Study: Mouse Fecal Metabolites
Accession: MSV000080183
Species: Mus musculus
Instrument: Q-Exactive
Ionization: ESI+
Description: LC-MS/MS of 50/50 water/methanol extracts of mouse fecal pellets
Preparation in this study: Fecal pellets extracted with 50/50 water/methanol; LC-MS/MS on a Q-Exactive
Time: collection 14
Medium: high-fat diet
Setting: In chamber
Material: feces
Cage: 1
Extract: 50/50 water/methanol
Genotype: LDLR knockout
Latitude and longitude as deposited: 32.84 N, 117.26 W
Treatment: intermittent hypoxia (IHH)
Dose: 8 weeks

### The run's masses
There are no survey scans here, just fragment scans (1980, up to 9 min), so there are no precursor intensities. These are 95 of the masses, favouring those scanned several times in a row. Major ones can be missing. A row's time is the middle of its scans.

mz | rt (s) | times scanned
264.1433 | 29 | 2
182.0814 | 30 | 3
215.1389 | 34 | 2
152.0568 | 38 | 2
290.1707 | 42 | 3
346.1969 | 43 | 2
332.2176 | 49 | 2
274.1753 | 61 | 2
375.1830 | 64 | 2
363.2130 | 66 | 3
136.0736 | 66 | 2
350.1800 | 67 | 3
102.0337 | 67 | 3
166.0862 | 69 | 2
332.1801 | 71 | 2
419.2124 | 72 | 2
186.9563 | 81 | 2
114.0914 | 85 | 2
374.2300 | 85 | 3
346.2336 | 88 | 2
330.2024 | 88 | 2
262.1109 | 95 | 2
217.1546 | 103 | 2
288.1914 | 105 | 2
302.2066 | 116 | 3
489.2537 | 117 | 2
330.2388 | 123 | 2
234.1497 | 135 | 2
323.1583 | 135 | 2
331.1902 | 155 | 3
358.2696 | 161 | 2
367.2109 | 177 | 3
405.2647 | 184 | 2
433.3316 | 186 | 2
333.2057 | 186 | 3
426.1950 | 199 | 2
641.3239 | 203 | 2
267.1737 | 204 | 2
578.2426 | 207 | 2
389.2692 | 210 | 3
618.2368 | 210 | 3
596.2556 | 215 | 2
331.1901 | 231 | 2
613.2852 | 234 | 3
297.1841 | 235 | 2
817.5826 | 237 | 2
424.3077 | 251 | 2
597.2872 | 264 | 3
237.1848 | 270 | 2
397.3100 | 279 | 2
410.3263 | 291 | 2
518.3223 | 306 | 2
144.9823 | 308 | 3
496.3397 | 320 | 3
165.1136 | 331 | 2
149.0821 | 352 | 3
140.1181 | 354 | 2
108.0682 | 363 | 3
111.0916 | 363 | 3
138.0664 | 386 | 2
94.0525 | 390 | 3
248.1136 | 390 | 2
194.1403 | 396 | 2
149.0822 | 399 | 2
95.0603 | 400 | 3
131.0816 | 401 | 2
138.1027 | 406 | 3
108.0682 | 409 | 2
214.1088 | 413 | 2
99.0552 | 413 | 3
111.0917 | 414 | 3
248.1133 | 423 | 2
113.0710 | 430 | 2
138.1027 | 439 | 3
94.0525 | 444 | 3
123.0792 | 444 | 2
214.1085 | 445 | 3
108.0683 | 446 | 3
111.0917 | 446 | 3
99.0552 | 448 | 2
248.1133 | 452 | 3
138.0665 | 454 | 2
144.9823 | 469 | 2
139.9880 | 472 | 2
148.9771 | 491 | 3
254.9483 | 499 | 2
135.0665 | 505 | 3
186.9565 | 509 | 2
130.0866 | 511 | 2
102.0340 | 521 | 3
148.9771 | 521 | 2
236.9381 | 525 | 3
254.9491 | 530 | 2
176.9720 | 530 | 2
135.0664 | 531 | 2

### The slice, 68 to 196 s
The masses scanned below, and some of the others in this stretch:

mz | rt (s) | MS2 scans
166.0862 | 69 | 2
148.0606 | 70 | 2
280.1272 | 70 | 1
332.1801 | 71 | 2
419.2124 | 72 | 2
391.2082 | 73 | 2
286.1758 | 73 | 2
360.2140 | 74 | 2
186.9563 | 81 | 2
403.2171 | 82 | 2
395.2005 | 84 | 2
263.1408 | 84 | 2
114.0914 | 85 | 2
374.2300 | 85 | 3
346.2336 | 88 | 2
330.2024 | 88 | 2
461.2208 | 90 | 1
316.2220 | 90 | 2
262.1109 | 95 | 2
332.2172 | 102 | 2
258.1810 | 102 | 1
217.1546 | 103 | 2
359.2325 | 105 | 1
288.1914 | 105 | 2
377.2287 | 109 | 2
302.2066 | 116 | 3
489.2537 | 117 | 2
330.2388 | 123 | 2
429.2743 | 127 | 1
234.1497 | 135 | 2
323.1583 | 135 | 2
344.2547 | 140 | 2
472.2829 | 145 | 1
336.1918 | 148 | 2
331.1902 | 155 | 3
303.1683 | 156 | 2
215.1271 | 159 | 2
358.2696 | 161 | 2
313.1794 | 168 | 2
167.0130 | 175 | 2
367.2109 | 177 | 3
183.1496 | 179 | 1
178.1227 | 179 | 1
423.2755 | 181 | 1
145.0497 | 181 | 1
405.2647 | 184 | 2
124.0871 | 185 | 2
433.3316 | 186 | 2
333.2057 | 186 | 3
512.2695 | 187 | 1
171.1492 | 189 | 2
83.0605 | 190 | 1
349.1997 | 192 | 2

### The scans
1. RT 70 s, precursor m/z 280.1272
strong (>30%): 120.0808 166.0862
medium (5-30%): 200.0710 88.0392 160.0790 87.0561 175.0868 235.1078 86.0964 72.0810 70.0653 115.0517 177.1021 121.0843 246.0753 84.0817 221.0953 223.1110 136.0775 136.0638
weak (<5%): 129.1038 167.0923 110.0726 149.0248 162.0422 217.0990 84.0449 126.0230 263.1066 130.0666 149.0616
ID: Level 3: related to the [M+H]+ ion of Asp-Phe, NC(CC(=O)O)C(O)=NC(Cc1ccccc1)C(=O)O, with +HN -O (-0.9840 Da). Formula C13H17N3O4, [M+H]+. The formula is firmer than the structure.
Peak assignments:
- 235.1078 C12H15N2O3+ (CH3NO lost)
- 200.0710 C12H10NO2+
- 175.0868 C10H11N2O+
- 166.0862 C9H12NO2+
- 120.0808 C8H10N+
- 88.0392 C3H6NO2+
- 87.0561 C3H7N2O+

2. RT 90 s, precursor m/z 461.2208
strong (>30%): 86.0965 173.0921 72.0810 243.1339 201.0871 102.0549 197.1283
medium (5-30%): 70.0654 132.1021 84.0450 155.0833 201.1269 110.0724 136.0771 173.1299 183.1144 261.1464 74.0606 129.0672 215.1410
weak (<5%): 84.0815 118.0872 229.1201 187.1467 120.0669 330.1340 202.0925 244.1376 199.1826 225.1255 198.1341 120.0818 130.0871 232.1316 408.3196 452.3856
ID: Likely formula C19H32N4O9 ([M+H]+, ion C19H33N4O9+). (p = 0.95).
Peak assignments:
- 330.1340 C18H20NO5+
- 243.1339 C11H19N2O4+
- 201.1269 C14H17O+
- 201.0871 C8H13N2O4+
- 197.1283 C10H17N2O2+
- 173.0921 C7H13N2O3+
- 132.1021 C6H14NO2+
- 118.0872 C5H12NO2+
- 102.0549 C4H8NO2+
- 86.0965 C5H12N+
- 84.0815 C5H10N+
- 84.0450 C4H6NO+
- 74.0606 C3H8NO+
- 72.0810 C4H10N+
- 70.0654 C4H8N+

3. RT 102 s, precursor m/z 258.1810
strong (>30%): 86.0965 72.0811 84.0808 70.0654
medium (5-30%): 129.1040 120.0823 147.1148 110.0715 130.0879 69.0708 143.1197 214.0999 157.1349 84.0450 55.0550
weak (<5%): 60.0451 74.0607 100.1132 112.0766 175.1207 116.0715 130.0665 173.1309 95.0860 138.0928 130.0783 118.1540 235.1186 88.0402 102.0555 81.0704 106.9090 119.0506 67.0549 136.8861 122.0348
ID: Likely formula C12H23N3O3 ([M+H]+, ion C12H24N3O3+). This scan alone may not settle the call. (p = 0.72).
Peak assignments:
- 110.0715 C5H8N3+
- 86.0965 C5H12N+
- 84.0808 C5H10N+
- 84.0450 C4H6NO+
- 74.0607 C3H8NO+
- 72.0811 C4H10N+
- 70.0654 C4H8N+
- 69.0708 C5H9+
- 60.0451 C2H6NO+
- 55.0550 C4H7+

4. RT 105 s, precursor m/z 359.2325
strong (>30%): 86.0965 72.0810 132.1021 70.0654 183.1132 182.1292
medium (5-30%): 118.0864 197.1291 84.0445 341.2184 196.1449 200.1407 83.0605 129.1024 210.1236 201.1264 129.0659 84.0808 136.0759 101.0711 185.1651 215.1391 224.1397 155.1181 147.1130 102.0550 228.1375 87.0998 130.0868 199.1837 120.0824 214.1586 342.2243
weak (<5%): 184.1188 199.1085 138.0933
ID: Level 4: C21H30N2O3 | [M+H]+.
Peak assignments:
- 228.1375 C15H18NO+
- 215.1391 C10H19N2O3+
- 214.1586 C15H20N+
- 201.1264 C14H17O+
- 199.1085 C9H15N2O3+
- 197.1291 C10H17N2O2+
- 185.1651 C10H21N2O+
- 183.1132 C9H15N2O2+
- 155.1181 C8H15N2O+
- 147.1130 C6H15N2O2+
- 136.0759 C8H10NO+
- 132.1021 C6H14NO2+
- 130.0868 C6H12NO2+
- 129.1024 C6H13N2O+
- 129.0659 C5H9N2O2+
- 118.0864 C5H12NO2+
- 102.0550 C4H8NO2+
- 101.0711 C4H9N2O+
- 86.0965 C5H12N+
- 84.0808 C5H10N+
- 84.0445 C4H6NO+
- 83.0605 C4H7N2+
- 72.0810 C4H10N+
- 70.0654 C4H8N+

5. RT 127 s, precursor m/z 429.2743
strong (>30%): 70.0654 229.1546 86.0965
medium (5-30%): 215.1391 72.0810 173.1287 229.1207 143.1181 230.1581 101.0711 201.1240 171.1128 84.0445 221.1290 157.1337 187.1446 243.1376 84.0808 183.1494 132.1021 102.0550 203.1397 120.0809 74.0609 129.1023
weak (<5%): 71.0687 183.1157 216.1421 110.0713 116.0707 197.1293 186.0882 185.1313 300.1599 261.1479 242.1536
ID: Likely formula C20H36N4O6 ([M+H]+, ion C20H37N4O6+). (p = 0.97).
Candidates for C20H36N4O6 [M+H]+, with the chance of each:
- CCC(C)C(NC(=O)C1CCCN1C(=O)C(NC(=O)C(N)C(C)O)C(C)C)C(=O)O (in silico) (9%)
- CC(C)CC(NC(=O)C1CCCN1C(=O)C(NC(=O)C(N)C(C)O)C(C)C)C(=O)O (in silico) (3%)
- other (88%)
Peak assignments:
- 229.1546 C11H21N2O3+
- 229.1207 C13H15N3O+•
- 221.1290 C12H17N2O2+
- 215.1391 C10H19N2O3+
- 203.1397 C9H19N2O3+
- 201.1240 C9H17N2O3+
- 197.1293 C10H17N2O2+
- 187.1446 C9H19N2O2+
- 186.0882 C7H12N3O3+
- 183.1494 C10H19N2O+
- 173.1287 C8H17N2O2+
- 171.1128 C8H15N2O2+
- 157.1337 C8H17N2O+
- 143.1181 C7H15N2O+
- 132.1021 C6H14NO2+
- 129.1023 C6H13N2O+
- 120.0809 C8H10N+
- 116.0707 C5H10NO2+
- 110.0713 C5H8N3+
- 102.0550 C4H8NO2+
- 101.0711 C4H9N2O+
- 86.0965 C5H12N+
- 84.0808 C5H10N+
- 84.0445 C4H6NO+
- 74.0609 C3H8NO+
- 72.0810 C4H10N+
- 70.0654 C4H8N+

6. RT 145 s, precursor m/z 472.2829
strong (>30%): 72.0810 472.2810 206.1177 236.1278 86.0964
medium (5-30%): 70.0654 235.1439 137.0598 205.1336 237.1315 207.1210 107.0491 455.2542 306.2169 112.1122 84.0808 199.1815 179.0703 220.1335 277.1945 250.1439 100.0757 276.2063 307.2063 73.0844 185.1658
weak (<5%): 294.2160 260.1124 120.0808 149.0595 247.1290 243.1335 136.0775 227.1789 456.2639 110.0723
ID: Likely formula C26H37N3O5 ([M+H]+, ion C26H38N3O5+). (p = 0.93).
Candidates for C26H37N3O5 [M+H]+, with the chance of each:
- COc1cc(CCC(=O)NCCCN(CCCCN)C(=O)CCc2ccc(O)cc2)ccc1O (in silico) (12%)
- COc1cc(CCC(=O)N(CCCCN)CCCNC(=O)CCc2ccc(O)cc2)ccc1O (in silico) (5%)
- other (83%)
Peak assignments:
- 472.2810 C26H38N3O5+ precursor
- 455.2542 C26H35N2O5+ (NH3 lost)
- 307.2063 C22H27O+
- 306.2169 C17H28N3O2+
- 294.2160 C16H28N3O2+
- 277.1945 C21H25+
- 276.2063 C16H26N3O+
- 250.1439 C14H20NO3+
- 247.1290 C10H19N2O5+
- 243.1335 C11H19N2O4+
- 236.1278 C13H18NO3+
- 235.1439 C13H19N2O2+
- 220.1335 C13H18NO2+
- 206.1177 C12H16NO2+
- 205.1336 C12H17N2O+
- 199.1815 C11H23N2O+
- 185.1658 C10H21N2O+
- 179.0703 C10H11O3+
- 149.0595 C9H9O2+
- 137.0598 C8H9O2+
- 120.0808 C8H10N+
- 112.1122 C7H14N+
- 107.0491 C7H7O+
- 100.0757 C5H10NO+
- 86.0964 C5H12N+
- 84.0808 C5H10N+
- 72.0810 C4H10N+
- 70.0654 C4H8N+

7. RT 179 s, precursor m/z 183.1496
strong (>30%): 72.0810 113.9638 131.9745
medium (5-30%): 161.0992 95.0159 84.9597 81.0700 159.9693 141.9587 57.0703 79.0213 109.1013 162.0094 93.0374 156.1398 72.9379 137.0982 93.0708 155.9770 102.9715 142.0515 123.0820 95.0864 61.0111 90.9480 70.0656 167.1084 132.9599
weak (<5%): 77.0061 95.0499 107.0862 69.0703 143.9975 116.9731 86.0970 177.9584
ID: Likely formula C10H18N2O ([M+H]+, ion C10H19N2O+). Some main peaks are unassigned, so the spectrum may be mixed.

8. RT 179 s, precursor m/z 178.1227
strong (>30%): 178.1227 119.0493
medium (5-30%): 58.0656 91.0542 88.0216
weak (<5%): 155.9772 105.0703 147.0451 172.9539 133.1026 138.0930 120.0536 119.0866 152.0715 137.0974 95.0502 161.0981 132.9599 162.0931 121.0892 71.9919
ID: Likely formula C11H15NO ([M+H]+, ion C11H16NO+). This scan alone may not settle the call. (p = 0.77).
Candidates for C11H16NO [M]+, with the chance of each:
- (3-formylphenyl)methyl-trimethylazanium, C[N+](C)(C)Cc1cccc(C=O)c1 (8%)
- trimethyl(phenacyl)azanium, C[N+](C)(C)CC(=O)c1ccccc1 (5%)
- (2-formylphenyl)methyl-trimethylazanium, C[N+](C)(C)Cc1ccccc1C=O (3%)
- other (84%)
Peak assignments:
- 178.1227 C11H16NO+ precursor
- 119.0493 C8H7O+ (C3H9N lost)
- 105.0703 C8H9+ (C3H7NO lost)
- 91.0542 C7H7+ (C4H9NO lost)
- 58.0656 C3H8N+

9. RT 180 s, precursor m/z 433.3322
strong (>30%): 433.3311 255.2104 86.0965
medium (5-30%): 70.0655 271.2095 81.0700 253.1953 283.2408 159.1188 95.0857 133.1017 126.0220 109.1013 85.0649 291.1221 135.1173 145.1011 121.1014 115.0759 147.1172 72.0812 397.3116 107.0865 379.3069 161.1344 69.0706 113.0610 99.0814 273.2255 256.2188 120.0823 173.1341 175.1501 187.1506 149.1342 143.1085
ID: Losses from the precursor: 2 H2O to 397.3116. Fragments with one fitting formula: 147.1172 C11H15+, 145.1011 C11H13+, 135.1173 C10H15+, 133.1017 C10H13+, 121.1014 C9H13+, 115.0759 C6H11O2+, 109.1013 C8H13+, 99.0814 C6H11O+, 95.0857 C7H11+, 86.0965 C5H12N+, 81.0700 C6H9+, 72.0812 C4H10N+, 70.0655 C4H8N+, 69.0706 C5H9+. Often a marker: 86.0965 (leucine or isoleucine immonium), 70.0655 (proline immonium); isomers are possible. No formula scored well. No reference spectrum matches.

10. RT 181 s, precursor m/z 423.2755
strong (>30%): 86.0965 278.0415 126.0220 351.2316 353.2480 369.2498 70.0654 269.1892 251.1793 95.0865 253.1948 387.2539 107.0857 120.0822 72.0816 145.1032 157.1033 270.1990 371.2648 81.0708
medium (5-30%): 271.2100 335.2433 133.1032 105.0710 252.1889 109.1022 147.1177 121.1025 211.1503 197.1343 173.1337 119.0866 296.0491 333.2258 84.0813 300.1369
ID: Losses from the precursor: 2 H2O to 387.2539. Fragments with one fitting formula: 147.1177 C11H15+, 107.0857 C8H11+, 95.0865 C7H11+, 86.0965 C5H12N+, 84.0813 C5H10N+, 81.0708 C6H9+, 72.0816 C4H10N+, 70.0654 C4H8N+. Often a marker: 86.0965 (leucine or isoleucine immonium), 70.0654 (proline immonium); isomers are possible. No formula scored well. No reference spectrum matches.

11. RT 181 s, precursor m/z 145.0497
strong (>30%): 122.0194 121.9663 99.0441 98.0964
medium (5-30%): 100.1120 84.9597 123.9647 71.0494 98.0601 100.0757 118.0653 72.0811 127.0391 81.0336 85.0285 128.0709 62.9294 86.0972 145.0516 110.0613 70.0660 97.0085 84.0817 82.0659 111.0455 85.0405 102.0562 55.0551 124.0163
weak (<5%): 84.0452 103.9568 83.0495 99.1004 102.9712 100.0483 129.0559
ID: Composition C6H9O4+; not identified further. Some main peaks are unassigned, so the spectrum may be mixed.

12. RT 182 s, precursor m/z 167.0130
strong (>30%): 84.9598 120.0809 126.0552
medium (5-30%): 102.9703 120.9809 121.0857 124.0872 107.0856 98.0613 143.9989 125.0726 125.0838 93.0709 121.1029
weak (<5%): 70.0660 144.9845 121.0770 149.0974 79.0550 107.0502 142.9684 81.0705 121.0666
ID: Likely calcium adduct ion: CaC5H7N2O2+. This scan alone may not settle the call. (p = 0.84)

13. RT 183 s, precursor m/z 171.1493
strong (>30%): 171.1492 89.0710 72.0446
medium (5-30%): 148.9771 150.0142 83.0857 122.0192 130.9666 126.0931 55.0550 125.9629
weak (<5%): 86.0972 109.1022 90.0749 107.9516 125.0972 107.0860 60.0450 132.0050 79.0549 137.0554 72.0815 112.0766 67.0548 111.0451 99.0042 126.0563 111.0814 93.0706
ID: [M+H]+ of C9H18N2O; best candidate, uncertain: 3-Cyclohexyl-1,1-dimethylurea, CN(C)C(=O)NC1CCCCC1. (p = 0.62).
Candidates for C9H18N2O [M+H]+, with the chance of each:
- 3-Cyclohexyl-1,1-dimethylurea, CN(C)C(=O)NC1CCCCC1 (62%)
- other (38%)
Peak assignments:
- 171.1492 C9H19N2O+ precursor
- 109.1022 C8H13+ (CH6N2O lost)
- 89.0710 C3H9N2O+ (C6H10 lost)
- 86.0972 C5H12N+ (C4H7NO lost)
- 83.0857 C6H11+ (C3H8N2O lost)
- 72.0446 C3H6NO+ (C6H13N lost)
- 55.0550 C4H7+

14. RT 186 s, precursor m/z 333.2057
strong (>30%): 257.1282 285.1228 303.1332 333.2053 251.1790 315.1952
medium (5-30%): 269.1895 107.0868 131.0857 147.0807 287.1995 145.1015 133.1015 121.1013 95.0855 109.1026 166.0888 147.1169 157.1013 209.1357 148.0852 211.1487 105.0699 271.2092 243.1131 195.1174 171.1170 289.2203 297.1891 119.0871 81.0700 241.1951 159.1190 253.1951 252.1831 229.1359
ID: Likely formula C20H28O4 ([M+H]+, ion C20H29O4+).

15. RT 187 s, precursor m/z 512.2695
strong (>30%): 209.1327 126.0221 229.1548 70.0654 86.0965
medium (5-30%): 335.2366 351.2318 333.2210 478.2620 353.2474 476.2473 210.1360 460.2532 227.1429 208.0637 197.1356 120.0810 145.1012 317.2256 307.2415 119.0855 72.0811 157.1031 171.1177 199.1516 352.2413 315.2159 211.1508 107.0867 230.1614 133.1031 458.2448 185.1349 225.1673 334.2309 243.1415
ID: Best ion formula, uncertain: C26H42NO7S+. (p = 0.78).
Peak assignments:
- 476.2473 C26H38NO5S+ (2 H2O lost)
- 353.2474 C24H33O2+
- 351.2318 C24H31O2+
- 335.2366 C24H31O+
- 333.2210 C24H29O+
- 317.2256 C24H29+
- 307.2415 C23H31+
- 243.1415 C13H23O2S+
- 227.1429 C16H19O+
- 225.1673 C14H25S+
- 211.1508 C13H23S+
- 209.1327 C16H17+
- 208.0637 C7H14NO4S+
- 199.1516 C12H23S+
- 197.1356 C12H21S+
- 185.1349 C11H21S+
- 171.1177 C13H15+
- 145.1012 C11H13+
- 126.0221 C2H8NO3S+
- 120.0810 C8H10N+
- 119.0855 C9H11+
- 86.0965 C5H12N+
- 72.0811 C4H10N+
- 70.0654 C4H8N+

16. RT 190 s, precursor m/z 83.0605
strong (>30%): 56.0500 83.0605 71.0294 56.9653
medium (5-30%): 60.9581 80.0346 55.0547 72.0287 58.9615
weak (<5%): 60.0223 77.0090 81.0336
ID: Composition C4H7N2+; not identified further. This scan alone may not settle the call.

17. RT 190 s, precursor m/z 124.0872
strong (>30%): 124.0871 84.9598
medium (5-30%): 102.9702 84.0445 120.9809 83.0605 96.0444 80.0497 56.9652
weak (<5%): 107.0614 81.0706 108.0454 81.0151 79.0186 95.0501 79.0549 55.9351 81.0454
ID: Best ion formula, uncertain: C6H10N3+.

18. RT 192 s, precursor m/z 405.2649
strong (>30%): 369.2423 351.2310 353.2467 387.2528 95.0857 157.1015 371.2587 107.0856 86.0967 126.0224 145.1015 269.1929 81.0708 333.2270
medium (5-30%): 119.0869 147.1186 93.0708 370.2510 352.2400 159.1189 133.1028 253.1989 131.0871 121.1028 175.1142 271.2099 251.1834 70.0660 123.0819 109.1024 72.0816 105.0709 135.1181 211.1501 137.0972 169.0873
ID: Losses from the precursor: H2O to 387.2528, 2 H2O to 369.2423. Fragments with one fitting formula: 157.1015 C12H13+, 145.1015 C11H13+, 107.0856 C8H11+, 105.0709 C8H9+, 95.0857 C7H11+, 93.0708 C7H9+, 86.0967 C5H12N+, 81.0708 C6H9+, 72.0816 C4H10N+, 70.0660 C4H8N+. Often a marker: 86.0967 (leucine or isoleucine immonium), 70.0660 (proline immonium); isomers are possible. No formula scored well. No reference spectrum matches.

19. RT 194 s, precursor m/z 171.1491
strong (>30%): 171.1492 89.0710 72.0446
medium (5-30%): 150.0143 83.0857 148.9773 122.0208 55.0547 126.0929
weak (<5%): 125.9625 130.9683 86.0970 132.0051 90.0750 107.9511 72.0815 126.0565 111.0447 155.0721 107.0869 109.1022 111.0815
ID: [M+H]+ of C9H18N2O; best candidate, uncertain: 3-Cyclohexyl-1,1-dimethylurea, CN(C)C(=O)NC1CCCCC1. (p = 0.62).
Candidates for C9H18N2O [M+H]+, with the chance of each:
- 3-Cyclohexyl-1,1-dimethylurea, CN(C)C(=O)NC1CCCCC1 (62%)
- other (38%)
Peak assignments:
- 171.1492 C9H19N2O+ precursor
- 89.0710 C3H9N2O+ (C6H10 lost)
- 86.0970 C5H12N+ (C4H7NO lost)
- 83.0857 C6H11+ (C3H8N2O lost)
- 72.0446 C3H6NO+ (C6H13N lost)
- 55.0547 C4H7+

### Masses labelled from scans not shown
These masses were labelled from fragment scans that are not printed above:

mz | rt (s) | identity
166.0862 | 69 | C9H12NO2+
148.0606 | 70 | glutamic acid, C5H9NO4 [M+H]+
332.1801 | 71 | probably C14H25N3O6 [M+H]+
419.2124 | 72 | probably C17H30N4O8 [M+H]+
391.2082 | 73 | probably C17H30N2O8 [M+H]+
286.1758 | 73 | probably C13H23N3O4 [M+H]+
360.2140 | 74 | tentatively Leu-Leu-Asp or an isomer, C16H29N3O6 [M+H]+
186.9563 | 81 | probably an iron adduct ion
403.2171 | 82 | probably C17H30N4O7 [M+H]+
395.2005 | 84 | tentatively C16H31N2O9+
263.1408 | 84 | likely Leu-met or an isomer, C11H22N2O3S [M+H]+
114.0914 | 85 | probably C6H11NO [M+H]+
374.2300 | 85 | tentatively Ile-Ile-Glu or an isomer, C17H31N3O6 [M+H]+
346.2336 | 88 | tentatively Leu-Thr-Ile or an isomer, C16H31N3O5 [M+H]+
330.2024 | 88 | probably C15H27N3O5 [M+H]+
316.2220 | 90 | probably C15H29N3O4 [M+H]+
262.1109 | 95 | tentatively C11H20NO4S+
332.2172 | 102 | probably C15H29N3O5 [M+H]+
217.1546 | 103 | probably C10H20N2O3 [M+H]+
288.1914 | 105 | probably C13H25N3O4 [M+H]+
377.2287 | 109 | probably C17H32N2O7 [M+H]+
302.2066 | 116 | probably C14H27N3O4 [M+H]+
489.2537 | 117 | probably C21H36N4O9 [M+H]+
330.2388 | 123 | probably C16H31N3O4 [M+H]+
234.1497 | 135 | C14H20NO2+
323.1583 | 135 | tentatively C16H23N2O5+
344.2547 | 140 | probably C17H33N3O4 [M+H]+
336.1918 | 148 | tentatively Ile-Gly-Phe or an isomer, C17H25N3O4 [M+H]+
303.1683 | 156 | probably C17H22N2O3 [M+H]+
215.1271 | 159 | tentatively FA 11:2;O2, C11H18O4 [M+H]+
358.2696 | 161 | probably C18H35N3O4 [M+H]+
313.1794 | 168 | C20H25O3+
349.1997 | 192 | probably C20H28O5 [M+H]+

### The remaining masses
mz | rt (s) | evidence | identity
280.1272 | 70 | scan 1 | probably C13H17N3O4 [M+H]+
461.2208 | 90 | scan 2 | probably C19H32N4O9 [M+H]+
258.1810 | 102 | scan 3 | probably C12H23N3O3 [M+H]+
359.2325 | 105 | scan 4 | probably C21H30N2O3 [M+H]+
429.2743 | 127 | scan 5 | probably C20H36N4O6 [M+H]+
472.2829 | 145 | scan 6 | probably C26H37N3O5 [M+H]+
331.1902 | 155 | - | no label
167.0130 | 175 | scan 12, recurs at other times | probably a calcium adduct ion (perhaps background, or a peak's tail)
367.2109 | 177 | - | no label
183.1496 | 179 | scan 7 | probably C10H18N2O [M+H]+ (the spectrum may be mixed)
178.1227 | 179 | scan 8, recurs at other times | probably C11H15NO [M+H]+ (perhaps background, or a peak's tail)
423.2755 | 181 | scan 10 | no label
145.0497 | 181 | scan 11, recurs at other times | probably C6H9O4+ (the spectrum may be mixed) (perhaps background, or a peak's tail)
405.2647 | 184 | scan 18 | no label
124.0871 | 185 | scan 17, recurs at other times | tentatively C6H10N3+ (perhaps background, or a peak's tail)
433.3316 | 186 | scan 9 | no label
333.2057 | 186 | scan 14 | probably C20H28O4 [M+H]+
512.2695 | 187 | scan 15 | tentatively C26H42NO7S+
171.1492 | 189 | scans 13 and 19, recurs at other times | tentatively 3-Cyclohexyl-1,1-dimethylurea, C9H18N2O [M+H]+ (perhaps background, or a peak's tail)
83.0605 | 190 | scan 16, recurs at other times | probably C4H7N2+ (perhaps background, or a peak's tail)